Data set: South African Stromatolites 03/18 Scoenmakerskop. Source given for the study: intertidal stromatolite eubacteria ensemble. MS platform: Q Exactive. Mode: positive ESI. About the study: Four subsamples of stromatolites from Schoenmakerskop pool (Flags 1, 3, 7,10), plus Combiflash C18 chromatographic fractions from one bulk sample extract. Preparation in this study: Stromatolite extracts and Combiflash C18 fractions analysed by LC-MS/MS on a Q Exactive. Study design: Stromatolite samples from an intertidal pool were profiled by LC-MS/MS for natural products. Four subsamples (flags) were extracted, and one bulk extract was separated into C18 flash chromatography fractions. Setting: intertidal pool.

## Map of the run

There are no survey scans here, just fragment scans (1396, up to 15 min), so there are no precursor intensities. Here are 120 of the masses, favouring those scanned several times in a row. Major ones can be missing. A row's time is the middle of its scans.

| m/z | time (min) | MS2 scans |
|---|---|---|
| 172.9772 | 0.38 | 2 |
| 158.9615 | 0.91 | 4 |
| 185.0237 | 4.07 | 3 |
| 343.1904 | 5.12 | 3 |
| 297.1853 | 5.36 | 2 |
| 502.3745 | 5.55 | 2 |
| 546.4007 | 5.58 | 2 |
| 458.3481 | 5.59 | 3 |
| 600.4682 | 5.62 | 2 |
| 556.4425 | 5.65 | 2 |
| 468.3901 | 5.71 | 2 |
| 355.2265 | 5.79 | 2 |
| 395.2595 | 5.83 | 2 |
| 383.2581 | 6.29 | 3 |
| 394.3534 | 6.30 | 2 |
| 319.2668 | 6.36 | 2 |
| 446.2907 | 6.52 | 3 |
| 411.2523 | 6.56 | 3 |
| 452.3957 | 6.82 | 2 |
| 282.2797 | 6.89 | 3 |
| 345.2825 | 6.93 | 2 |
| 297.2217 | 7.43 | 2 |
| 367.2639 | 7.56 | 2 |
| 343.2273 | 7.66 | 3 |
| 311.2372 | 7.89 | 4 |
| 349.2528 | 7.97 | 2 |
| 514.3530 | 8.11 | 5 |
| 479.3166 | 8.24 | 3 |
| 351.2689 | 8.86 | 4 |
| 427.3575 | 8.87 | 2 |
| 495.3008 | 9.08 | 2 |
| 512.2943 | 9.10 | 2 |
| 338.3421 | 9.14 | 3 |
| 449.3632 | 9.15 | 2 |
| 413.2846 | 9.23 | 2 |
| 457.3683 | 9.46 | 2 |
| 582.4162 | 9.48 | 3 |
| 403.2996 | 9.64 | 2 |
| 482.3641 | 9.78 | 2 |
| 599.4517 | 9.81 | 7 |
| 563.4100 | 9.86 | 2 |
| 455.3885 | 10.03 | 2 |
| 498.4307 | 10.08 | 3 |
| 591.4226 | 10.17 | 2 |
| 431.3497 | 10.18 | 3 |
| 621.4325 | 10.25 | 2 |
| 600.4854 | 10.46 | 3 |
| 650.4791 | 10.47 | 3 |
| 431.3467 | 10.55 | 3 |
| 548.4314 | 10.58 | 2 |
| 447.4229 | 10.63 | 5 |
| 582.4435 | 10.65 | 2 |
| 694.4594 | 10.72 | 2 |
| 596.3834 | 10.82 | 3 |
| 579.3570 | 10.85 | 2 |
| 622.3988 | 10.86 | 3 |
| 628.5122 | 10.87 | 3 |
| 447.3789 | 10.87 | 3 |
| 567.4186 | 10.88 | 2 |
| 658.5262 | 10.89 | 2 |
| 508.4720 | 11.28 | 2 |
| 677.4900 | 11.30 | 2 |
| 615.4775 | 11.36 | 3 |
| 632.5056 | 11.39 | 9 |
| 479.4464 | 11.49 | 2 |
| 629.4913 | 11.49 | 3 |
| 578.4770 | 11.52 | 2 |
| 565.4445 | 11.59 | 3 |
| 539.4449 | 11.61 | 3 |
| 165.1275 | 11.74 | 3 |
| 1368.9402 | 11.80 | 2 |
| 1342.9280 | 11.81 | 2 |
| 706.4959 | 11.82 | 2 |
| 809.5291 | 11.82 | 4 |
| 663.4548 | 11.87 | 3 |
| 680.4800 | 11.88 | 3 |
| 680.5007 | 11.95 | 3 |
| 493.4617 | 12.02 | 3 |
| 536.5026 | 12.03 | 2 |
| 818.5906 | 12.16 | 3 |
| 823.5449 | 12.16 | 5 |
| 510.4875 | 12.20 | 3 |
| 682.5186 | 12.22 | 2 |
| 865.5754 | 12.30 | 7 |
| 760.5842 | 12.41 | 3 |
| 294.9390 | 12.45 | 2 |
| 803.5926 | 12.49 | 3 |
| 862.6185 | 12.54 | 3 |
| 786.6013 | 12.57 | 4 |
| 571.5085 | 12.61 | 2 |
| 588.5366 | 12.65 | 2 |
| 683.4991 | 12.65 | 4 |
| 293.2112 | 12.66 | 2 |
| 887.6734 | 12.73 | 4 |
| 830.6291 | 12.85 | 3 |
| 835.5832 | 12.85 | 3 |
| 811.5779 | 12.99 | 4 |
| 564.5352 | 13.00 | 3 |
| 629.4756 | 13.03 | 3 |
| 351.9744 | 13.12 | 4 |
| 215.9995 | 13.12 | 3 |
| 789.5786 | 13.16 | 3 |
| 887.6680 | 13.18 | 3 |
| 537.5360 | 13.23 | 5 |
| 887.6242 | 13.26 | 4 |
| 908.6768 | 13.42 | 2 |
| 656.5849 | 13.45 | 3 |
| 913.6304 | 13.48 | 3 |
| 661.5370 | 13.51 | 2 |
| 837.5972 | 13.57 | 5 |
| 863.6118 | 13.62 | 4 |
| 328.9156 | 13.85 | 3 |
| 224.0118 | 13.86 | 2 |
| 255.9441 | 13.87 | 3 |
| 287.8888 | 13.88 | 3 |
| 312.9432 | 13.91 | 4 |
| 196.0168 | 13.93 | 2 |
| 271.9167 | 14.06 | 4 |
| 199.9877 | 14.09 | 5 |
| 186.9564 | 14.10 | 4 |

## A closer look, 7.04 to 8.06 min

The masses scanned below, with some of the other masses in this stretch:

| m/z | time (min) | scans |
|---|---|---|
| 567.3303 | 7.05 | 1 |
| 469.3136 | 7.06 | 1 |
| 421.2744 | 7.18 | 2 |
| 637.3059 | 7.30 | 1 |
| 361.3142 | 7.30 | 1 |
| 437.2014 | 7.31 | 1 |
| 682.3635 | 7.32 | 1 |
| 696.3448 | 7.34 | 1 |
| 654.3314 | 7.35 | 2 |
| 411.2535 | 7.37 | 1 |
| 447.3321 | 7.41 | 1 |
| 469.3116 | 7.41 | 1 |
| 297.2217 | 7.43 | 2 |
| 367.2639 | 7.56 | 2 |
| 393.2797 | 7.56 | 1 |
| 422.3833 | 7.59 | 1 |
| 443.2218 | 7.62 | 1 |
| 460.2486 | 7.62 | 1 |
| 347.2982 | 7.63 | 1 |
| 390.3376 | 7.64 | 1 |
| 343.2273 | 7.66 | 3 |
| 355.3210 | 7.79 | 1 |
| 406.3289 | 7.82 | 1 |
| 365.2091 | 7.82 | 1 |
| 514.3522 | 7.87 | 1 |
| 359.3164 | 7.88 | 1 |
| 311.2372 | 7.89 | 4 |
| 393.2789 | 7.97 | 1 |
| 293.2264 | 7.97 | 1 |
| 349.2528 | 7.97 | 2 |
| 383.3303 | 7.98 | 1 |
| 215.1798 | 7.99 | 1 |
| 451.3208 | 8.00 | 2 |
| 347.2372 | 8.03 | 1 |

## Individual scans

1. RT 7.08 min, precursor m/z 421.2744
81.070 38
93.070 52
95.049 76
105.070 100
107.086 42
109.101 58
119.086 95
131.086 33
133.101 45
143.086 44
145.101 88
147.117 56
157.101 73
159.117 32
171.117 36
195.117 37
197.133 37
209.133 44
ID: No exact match. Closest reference: Drospirenone, CC12CCC(=O)C=C1C1CC1C1C2CCC2(C)C1C1CC1C21CCC(=O)O1 ([M+H]+ 367.2268), shifted by +54.0470 (+C4H6). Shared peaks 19, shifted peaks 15. That gives C28H36O3 ([M+H]+). Treat the relationship as a lead only.
Fragment ions:
81.070 = C6H9+
93.070 = C7H9+
95.049 = C6H7O+
105.070 = C8H9+
107.086 = C8H11+
109.101 = C8H13+
119.086 = C9H11+
131.086 = C10H11+
133.101 = C10H13+
143.086 = C11H11+
145.101 = C11H13+
147.117 = C11H15+
157.101 = C12H13+
159.117 = C12H15+
171.117 = C13H15+
195.117 = C15H15+
197.133 = C15H17+
209.133 = C16H17+

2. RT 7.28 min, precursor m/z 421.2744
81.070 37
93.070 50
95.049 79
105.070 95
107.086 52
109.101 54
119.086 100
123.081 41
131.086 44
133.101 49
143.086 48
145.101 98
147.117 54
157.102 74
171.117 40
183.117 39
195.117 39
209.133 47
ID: Ion formula probably C28H37O3+. Confidence 0.63.
Fragment ions:
81.070 = C6H9+
93.070 = C7H9+
95.049 = C6H7O+
105.070 = C8H9+
107.086 = C8H11+
109.101 = C8H13+
119.086 = C9H11+
123.081 = C8H11O+
131.086 = C10H11+
133.101 = C10H13+
143.086 = C11H11+
145.101 = C11H13+
147.117 = C11H15+
157.102 = C12H13+
171.117 = C13H15+
183.117 = C14H15+
195.117 = C15H15+
209.133 = C16H17+

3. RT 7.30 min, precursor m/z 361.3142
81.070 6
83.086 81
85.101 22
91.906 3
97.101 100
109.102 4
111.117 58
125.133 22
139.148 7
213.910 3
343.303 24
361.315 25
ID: Formula only (level 4): C21H44O2S, [M+H]+.
Fragment ions:
81.070 = C6H9+
83.086 = C6H11+
85.101 = C6H13+
97.101 = C7H13+
109.102 = C8H13+
111.117 = C8H15+
125.133 = C9H17+
139.148 = C10H19+
343.303 = C21H43OS+ (H2O lost)
361.315 = C21H45O2S+ precursor

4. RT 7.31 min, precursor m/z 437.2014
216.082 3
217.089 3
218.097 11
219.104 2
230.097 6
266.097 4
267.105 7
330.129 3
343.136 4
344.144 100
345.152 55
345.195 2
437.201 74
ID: C32H25N2+; most likely C32H24N2 as [M+H]+. No structure assigned. Confidence 0.77.
Fragment ions:
218.097 = C16H12N+
230.097 = C17H12N+
344.144 = C26H18N+ (C6H7N lost)
345.152 = C26H19N+•
437.201 = C32H25N2+ precursor

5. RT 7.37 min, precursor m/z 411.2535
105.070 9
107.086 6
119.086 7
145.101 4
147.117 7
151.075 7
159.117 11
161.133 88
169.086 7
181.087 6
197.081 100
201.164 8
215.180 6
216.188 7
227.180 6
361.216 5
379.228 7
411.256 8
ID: The ion is C26H35O4+. Confidence 0.96.
Fragment ions:
105.070 = C8H9+
107.086 = C8H11+
119.086 = C9H11+
145.101 = C11H13+
147.117 = C11H15+
151.075 = C9H11O2+
159.117 = C12H15+
161.133 = C12H17+
169.086 = C9H13O3+
181.087 = C10H13O3+
197.081 = C10H13O4+
201.164 = C15H21+
215.180 = C16H23+
227.180 = C17H23+
361.216 = C25H29O2+
379.228 = C25H31O3+ (CH4O lost)
411.256 = C26H35O4+ precursor

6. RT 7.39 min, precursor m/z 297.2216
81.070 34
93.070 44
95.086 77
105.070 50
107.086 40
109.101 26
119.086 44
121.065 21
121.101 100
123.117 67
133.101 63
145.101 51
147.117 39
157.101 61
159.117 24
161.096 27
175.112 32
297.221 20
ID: The ion is C21H29O+. Confidence 0.99.
Fragment ions:
81.070 = C6H9+
93.070 = C7H9+
95.086 = C7H11+
105.070 = C8H9+
107.086 = C8H11+
109.101 = C8H13+
119.086 = C9H11+
121.065 = C8H9O+
123.117 = C9H15+
133.101 = C10H13+
145.101 = C11H13+
147.117 = C11H15+
157.101 = C12H13+
159.117 = C12H15+
161.096 = C11H13O+
175.112 = C12H15O+
297.221 = C21H29O+ precursor

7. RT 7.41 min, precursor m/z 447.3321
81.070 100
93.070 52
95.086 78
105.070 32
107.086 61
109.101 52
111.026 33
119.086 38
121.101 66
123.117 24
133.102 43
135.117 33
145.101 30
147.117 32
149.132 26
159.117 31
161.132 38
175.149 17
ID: Ranked ion formulas (unconfirmed): C24H47O7+, score 0.76. Top candidate: [M+H]+ of C24H46O7. If C24H47O7+: assigned ions: 175.149 C13H19+, 161.132 C12H17+, 159.117 C12H15+, 149.132 C11H17+, 147.117 C11H15+, 145.101 C11H13+, 135.117 C10H15+, 133.102 C10H13+, 123.117 C9H15+, 119.086 C9H11+, 109.101 C8H13+, 107.086 C8H11+, 105.070 C8H9+, 95.086 C7H11+, 93.070 C7H9+, 81.070 C6H9+. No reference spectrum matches.

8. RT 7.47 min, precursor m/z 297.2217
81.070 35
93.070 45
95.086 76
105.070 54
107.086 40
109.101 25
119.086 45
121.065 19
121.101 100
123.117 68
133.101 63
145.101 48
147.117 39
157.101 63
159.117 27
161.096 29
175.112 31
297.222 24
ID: The ion is C21H29O+. Confidence 0.99.
Fragment ions:
81.070 = C6H9+
93.070 = C7H9+
95.086 = C7H11+
105.070 = C8H9+
107.086 = C8H11+
109.101 = C8H13+
119.086 = C9H11+
121.065 = C8H9O+
123.117 = C9H15+
133.101 = C10H13+
145.101 = C11H13+
147.117 = C11H15+
157.101 = C12H13+
159.117 = C12H15+
161.096 = C11H13O+
175.112 = C12H15O+
297.222 = C21H29O+ precursor

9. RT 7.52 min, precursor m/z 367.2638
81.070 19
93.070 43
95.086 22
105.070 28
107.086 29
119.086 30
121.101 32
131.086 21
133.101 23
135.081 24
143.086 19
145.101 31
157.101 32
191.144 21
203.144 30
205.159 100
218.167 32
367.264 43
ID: The ion is C25H35O2+. Confidence 1.00.
Fragment ions:
81.070 = C6H9+
93.070 = C7H9+
95.086 = C7H11+
105.070 = C8H9+
107.086 = C8H11+
119.086 = C9H11+
131.086 = C10H11+
133.101 = C10H13+
135.081 = C9H11O+
143.086 = C11H11+
145.101 = C11H13+
157.101 = C12H13+
191.144 = C13H19O+
203.144 = C14H19O+
205.159 = C14H21O+
218.167 = C15H22O+•
367.264 = C25H35O2+ precursor
Ranked candidates:
CC(C=O)=CC=CC=C(C)C=CC=C(C)C=CC1(O)C(C)(C)CCCC1(C)O as [M+H-H2O]+ 20%
CC(C=O)=CC=CC=C(C)C=CC=C(C)C1C=C2C(C)(C)CCCC2(C)O1 as [M+H]+ 8%
3-hydroxy-12'-apo-beta-carotenal, CC(C=O)=CC=CC=C(C)C=CC=C(C)C=CC1=C(C)CC(O)CC1(C)C as [M+H]+ 3%
not listed 69%

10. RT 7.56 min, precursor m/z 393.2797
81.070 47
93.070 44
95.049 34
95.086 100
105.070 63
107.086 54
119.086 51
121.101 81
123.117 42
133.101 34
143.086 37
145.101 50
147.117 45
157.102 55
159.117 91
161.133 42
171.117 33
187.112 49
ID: Ion formula probably C27H37O2+. Confidence 0.81.
Fragment ions:
81.070 = C6H9+
93.070 = C7H9+
95.049 = C6H7O+
95.086 = C7H11+
105.070 = C8H9+
107.086 = C8H11+
119.086 = C9H11+
123.117 = C9H15+
133.101 = C10H13+
143.086 = C11H11+
145.101 = C11H13+
147.117 = C11H15+
157.102 = C12H13+
159.117 = C12H15+
161.133 = C12H17+
171.117 = C13H15+
187.112 = C13H15O+

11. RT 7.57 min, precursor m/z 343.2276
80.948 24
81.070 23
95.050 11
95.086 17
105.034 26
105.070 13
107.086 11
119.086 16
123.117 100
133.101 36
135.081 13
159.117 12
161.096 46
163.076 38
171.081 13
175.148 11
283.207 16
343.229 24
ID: The ion is C22H31O3+. Confidence 1.00.
Fragment ions:
81.070 = C6H9+
95.050 = C6H7O+
95.086 = C7H11+
105.034 = C7H5O+
105.070 = C8H9+
107.086 = C8H11+
119.086 = C9H11+
123.117 = C9H15+
133.101 = C10H13+
135.081 = C9H11O+
159.117 = C12H15+
161.096 = C11H13O+
163.076 = C10H11O2+
171.081 = C12H11O+
175.148 = C13H19+
283.207 = C20H27O+ (C2H4O2 lost)
343.229 = C22H31O3+ precursor
Ranked candidates:
CC(=O)OC(=O)C=C(C)C=CC=C(C)C=CC1=C(C)CCCC1(C)C as [M+H]+ 44%
CC(C=CC1=C(C)CCCC1(C)C)=CC=CC(C)=CC(=O)OCC=O as [M+H]+ 13%
CC(C=CC1=C(C)CCCC1(C)C)=CC=CC(C)=CC(=O)CC(=O)O as [M+H]+ 4%
CC(=O)OC(=O)C=C(C)C=CC(O)C(C)=CCC1=C(C)CCCC1(C)C as [M+H-H2O]+ 4%
not listed 35%

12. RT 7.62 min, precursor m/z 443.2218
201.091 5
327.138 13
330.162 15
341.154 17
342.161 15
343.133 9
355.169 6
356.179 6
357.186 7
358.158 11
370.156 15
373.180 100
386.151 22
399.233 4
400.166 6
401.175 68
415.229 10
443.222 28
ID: Precursor loses C3H6 to 401.175. Ranked ion formulas (unconfirmed): C29H31O4+, score 0.82; C21H35N2O6S+, score 0.12. If C29H31O4+: fragments: 415.229 C28H31O3+, 401.175 C26H25O4+, 399.233 C28H31O2+, 373.180 C25H25O3+, 357.186 C25H25O2+, 355.169 C25H23O2+, 343.133 C23H19O3+, 341.154 C24H21O2+, 327.138 C23H19O2+, 201.091 C13H13O2+. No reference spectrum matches.

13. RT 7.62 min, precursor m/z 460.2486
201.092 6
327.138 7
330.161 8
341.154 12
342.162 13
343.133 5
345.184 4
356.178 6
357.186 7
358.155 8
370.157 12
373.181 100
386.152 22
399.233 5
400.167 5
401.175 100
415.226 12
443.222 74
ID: Precursor loses NH3 to 443.222, CH3NO to 415.226, C3H9N to 401.175. Ranked ion formulas (unconfirmed): C29H34NO4+, score 0.64; C21H38N3O6S+, score 0.34. If C29H34NO4+: peaks explained: 443.222 C29H31O4+, 415.226 C28H31O3+, 401.175 C26H25O4+, 399.233 C28H31O2+, 373.181 C25H25O3+, 357.186 C25H25O2+, 343.133 C23H19O3+, 341.154 C24H21O2+, 327.138 C23H19O2+, 201.092 C13H13O2+. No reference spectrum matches.

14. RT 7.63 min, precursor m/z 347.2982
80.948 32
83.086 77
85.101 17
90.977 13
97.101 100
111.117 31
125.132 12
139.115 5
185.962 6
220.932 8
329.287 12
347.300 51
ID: C20H43O2S+; most likely C20H42O2S as [M+H]+. No structure assigned. Confidence 0.71.
Fragment ions:
83.086 = C6H11+
85.101 = C6H13+
97.101 = C7H13+
111.117 = C8H15+
125.132 = C9H17+
329.287 = C20H41OS+ (H2O lost)
347.300 = C20H43O2S+ precursor

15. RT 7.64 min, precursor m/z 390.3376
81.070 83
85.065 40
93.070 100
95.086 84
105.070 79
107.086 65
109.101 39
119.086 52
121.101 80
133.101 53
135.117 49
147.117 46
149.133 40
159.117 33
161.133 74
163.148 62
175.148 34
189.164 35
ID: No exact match. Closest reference: rosiptor, C=C1CCC2C(CN)C(C3(C)CCC(O)CC3CO)CCC12C ([M+H]+ 322.2741), shifted by +68.0626 (+C5H8). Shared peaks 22, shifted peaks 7. Formula C25H43NO2, [M+H]+. The formula is firmer than the structure.
Fragment ions:
81.070 = C6H9+
93.070 = C7H9+
95.086 = C7H11+
105.070 = C8H9+
107.086 = C8H11+
109.101 = C8H13+
119.086 = C9H11+
133.101 = C10H13+
135.117 = C10H15+
147.117 = C11H15+
149.133 = C11H17+
159.117 = C12H15+
161.133 = C12H17+
163.148 = C12H19+
175.148 = C13H19+
189.164 = C14H21+

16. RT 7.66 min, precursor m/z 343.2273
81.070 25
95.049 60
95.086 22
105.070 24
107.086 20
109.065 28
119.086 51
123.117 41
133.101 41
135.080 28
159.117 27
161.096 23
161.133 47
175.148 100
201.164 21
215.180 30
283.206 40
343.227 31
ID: The ion is C22H31O3+. Confidence 1.00.
Fragment ions:
81.070 = C6H9+
95.049 = C6H7O+
95.086 = C7H11+
105.070 = C8H9+
107.086 = C8H11+
109.065 = C7H9O+
119.086 = C9H11+
123.117 = C9H15+
133.101 = C10H13+
135.080 = C9H11O+
159.117 = C12H15+
161.096 = C11H13O+
161.133 = C12H17+
175.148 = C13H19+
201.164 = C15H21+
215.180 = C16H23+
283.206 = C20H27O+ (C2H4O2 lost)
343.227 = C22H31O3+ precursor

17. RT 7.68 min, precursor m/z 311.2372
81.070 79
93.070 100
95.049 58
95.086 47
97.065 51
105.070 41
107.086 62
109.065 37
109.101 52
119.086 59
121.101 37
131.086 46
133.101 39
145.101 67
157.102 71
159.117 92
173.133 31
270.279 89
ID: The ion is C22H31O+. Confidence 0.99.
Fragment ions:
81.070 = C6H9+
93.070 = C7H9+
95.049 = C6H7O+
95.086 = C7H11+
97.065 = C6H9O+
105.070 = C8H9+
107.086 = C8H11+
109.065 = C7H9O+
109.101 = C8H13+
119.086 = C9H11+
131.086 = C10H11+
133.101 = C10H13+
145.101 = C11H13+
157.102 = C12H13+
159.117 = C12H15+
173.133 = C13H17+
Ranked candidates:
Desogestrel, C#CC1(O)CCC2C3CCC4=CCCCC4C3C(=C)CC21CC as [M+H]+ 7%
CC(C=CC=C(C)C1=CC2=C(C)CCCC2(C)CCC1)=CC=O as [M+H]+ 7%
CC(C=CC=C(C)C1=CC2=C(CCC1)CCCC2(C)C)=CC=O as [M+H]+ 6%
CC12Cc3cocc3CC1CCC1C2CCC2(C)C1CCC2(C)O as [M+H-H2O]+ 4%
not listed 76%

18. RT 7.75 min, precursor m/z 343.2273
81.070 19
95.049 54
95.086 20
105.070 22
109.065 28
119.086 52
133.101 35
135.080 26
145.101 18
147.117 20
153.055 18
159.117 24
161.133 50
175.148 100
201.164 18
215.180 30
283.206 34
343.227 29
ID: The ion is C22H31O3+. Confidence 1.00.
Fragment ions:
81.070 = C6H9+
95.049 = C6H7O+
95.086 = C7H11+
105.070 = C8H9+
109.065 = C7H9O+
119.086 = C9H11+
133.101 = C10H13+
135.080 = C9H11O+
145.101 = C11H13+
147.117 = C11H15+
153.055 = C8H9O3+
159.117 = C12H15+
161.133 = C12H17+
175.148 = C13H19+
201.164 = C15H21+
215.180 = C16H23+
283.206 = C20H27O+ (C2H4O2 lost)
343.227 = C22H31O3+ precursor

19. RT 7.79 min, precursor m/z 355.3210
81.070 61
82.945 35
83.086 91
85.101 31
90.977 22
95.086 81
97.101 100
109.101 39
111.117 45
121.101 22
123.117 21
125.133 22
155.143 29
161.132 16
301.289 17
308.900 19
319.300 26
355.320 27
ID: The ion is C22H43O3+. Confidence 0.99.
Fragment ions:
81.070 = C6H9+
83.086 = C6H11+
85.101 = C6H13+
95.086 = C7H11+
97.101 = C7H13+
109.101 = C8H13+
111.117 = C8H15+
123.117 = C9H15+
125.133 = C9H17+
155.143 = C10H19O+
161.132 = C12H17+
301.289 = C22H37+ (3 H2O lost)
319.300 = C22H39O+ (2 H2O lost)
355.320 = C22H43O3+ precursor

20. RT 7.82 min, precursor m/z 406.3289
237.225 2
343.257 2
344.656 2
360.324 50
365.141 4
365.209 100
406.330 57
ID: Ion formula probably C23H45NNaO3+. A better scan would help confirm this.

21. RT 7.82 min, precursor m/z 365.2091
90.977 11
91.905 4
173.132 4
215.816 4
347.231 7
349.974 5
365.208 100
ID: The ion is C22H30NaO3+. This ion alone may not settle the call.

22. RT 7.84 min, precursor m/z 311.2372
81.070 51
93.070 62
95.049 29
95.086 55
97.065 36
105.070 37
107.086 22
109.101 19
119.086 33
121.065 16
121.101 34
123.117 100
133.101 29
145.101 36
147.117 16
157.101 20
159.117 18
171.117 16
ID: The ion is C22H31O+. Confidence 0.99.
Fragment ions:
81.070 = C6H9+
93.070 = C7H9+
95.049 = C6H7O+
95.086 = C7H11+
97.065 = C6H9O+
105.070 = C8H9+
107.086 = C8H11+
109.101 = C8H13+
119.086 = C9H11+
121.065 = C8H9O+
123.117 = C9H15+
133.101 = C10H13+
145.101 = C11H13+
147.117 = C11H15+
157.101 = C12H13+
159.117 = C12H15+
171.117 = C13H15+
Ranked candidates:
Desogestrel, C#CC1(O)CCC2C3CCC4=CCCCC4C3C(=C)CC21CC as [M+H]+ 7%
CC(C=CC=C(C)C1=CC2=C(C)CCCC2(C)CCC1)=CC=O as [M+H]+ 7%
CC(C=CC=C(C)C1=CC2=C(CCC1)CCCC2(C)C)=CC=O as [M+H]+ 6%
CC12Cc3cocc3CC1CCC1C2CCC2(C)C1CCC2(C)O as [M+H-H2O]+ 4%
not listed 76%

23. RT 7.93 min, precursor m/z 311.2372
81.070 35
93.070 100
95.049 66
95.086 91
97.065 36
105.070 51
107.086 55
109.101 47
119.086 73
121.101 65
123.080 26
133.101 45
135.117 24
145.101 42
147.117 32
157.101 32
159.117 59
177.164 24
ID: The ion is C22H31O+. Confidence 0.99.
Fragment ions:
81.070 = C6H9+
93.070 = C7H9+
95.049 = C6H7O+
95.086 = C7H11+
97.065 = C6H9O+
105.070 = C8H9+
107.086 = C8H11+
109.101 = C8H13+
119.086 = C9H11+
123.080 = C8H11O+
133.101 = C10H13+
135.117 = C10H15+
145.101 = C11H13+
147.117 = C11H15+
157.101 = C12H13+
159.117 = C12H15+
177.164 = C13H21+

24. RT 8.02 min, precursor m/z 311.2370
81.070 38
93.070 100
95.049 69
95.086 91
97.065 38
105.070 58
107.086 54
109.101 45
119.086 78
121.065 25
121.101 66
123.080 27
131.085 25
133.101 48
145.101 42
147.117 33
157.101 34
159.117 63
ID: The ion is C22H31O+. Confidence 0.99.
Fragment ions:
81.070 = C6H9+
93.070 = C7H9+
95.049 = C6H7O+
95.086 = C7H11+
97.065 = C6H9O+
105.070 = C8H9+
107.086 = C8H11+
109.101 = C8H13+
119.086 = C9H11+
121.065 = C8H9O+
123.080 = C8H11O+
131.085 = C10H11+
133.101 = C10H13+
145.101 = C11H13+
147.117 = C11H15+
157.101 = C12H13+
159.117 = C12H15+
Ranked candidates:
Desogestrel, C#CC1(O)CCC2C3CCC4=CCCCC4C3C(=C)CC21CC as [M+H]+ 7%
CC(C=CC=C(C)C1=CC2=C(C)CCCC2(C)CCC1)=CC=O as [M+H]+ 7%
CC(C=CC=C(C)C1=CC2=C(CCC1)CCCC2(C)C)=CC=O as [M+H]+ 6%
CC12Cc3cocc3CC1CCC1C2CCC2(C)C1CCC2(C)O as [M+H-H2O]+ 4%
not listed 76%

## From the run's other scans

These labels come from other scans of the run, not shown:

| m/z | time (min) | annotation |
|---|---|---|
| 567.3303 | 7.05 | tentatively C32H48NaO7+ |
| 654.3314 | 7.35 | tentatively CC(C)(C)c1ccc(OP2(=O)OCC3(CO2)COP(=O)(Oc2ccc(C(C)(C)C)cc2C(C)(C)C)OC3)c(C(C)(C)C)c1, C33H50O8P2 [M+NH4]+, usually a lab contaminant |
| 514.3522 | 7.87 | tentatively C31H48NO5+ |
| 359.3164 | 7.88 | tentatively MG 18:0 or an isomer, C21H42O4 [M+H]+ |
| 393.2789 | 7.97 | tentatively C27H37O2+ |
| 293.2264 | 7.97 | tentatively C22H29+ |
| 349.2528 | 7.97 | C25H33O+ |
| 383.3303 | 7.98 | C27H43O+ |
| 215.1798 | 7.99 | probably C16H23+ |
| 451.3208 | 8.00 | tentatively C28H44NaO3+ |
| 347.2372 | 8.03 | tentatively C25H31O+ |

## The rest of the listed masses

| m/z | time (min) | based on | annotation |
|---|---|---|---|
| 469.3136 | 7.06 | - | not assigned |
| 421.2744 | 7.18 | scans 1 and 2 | probably C28H36O3 [M+H]+ |
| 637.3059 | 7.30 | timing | probably [M+H]+ of the molecule that gives 654.3314 (C33H50O8P2), usually a lab contaminant |
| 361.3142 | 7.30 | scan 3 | probably C21H44O2S [M+H]+ |
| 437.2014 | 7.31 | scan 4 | probably C32H24N2 [M+H]+ |
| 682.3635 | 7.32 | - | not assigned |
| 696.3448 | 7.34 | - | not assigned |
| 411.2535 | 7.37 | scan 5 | C26H35O4+ |
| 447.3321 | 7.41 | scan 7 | not assigned |
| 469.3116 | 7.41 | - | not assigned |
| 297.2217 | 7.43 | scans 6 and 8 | C21H29O+ |
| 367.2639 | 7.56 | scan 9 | C25H35O2+ |
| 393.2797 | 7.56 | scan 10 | tentatively C27H37O2+ |
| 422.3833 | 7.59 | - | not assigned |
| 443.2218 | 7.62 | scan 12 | not assigned |
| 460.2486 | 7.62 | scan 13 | not assigned |
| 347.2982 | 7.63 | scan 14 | probably C20H42O2S [M+H]+ |
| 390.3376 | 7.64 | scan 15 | probably C25H43NO2 [M+H]+ |
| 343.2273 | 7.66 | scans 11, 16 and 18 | C22H31O3+ |
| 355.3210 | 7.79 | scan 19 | C22H43O3+ |
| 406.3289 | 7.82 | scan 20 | tentatively C23H45NNaO3+ |
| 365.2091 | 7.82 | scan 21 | probably C22H30NaO3+ |
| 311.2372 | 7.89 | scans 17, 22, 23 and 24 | C22H31O+ |

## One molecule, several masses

- At 7.35 min, 2 masses probably come from one molecule, tentatively CC(C)(C)c1ccc(OP2(=O)OCC3(CO2)COP(=O)(Oc2ccc(C(C)(C)C)cc2C(C)(C)C)OC3)c(C(C)(C)C)c1 (C33H50O8P2), usually a lab contaminant: 654.3314 [M+NH4]+ and 637.3059 [M+H]+.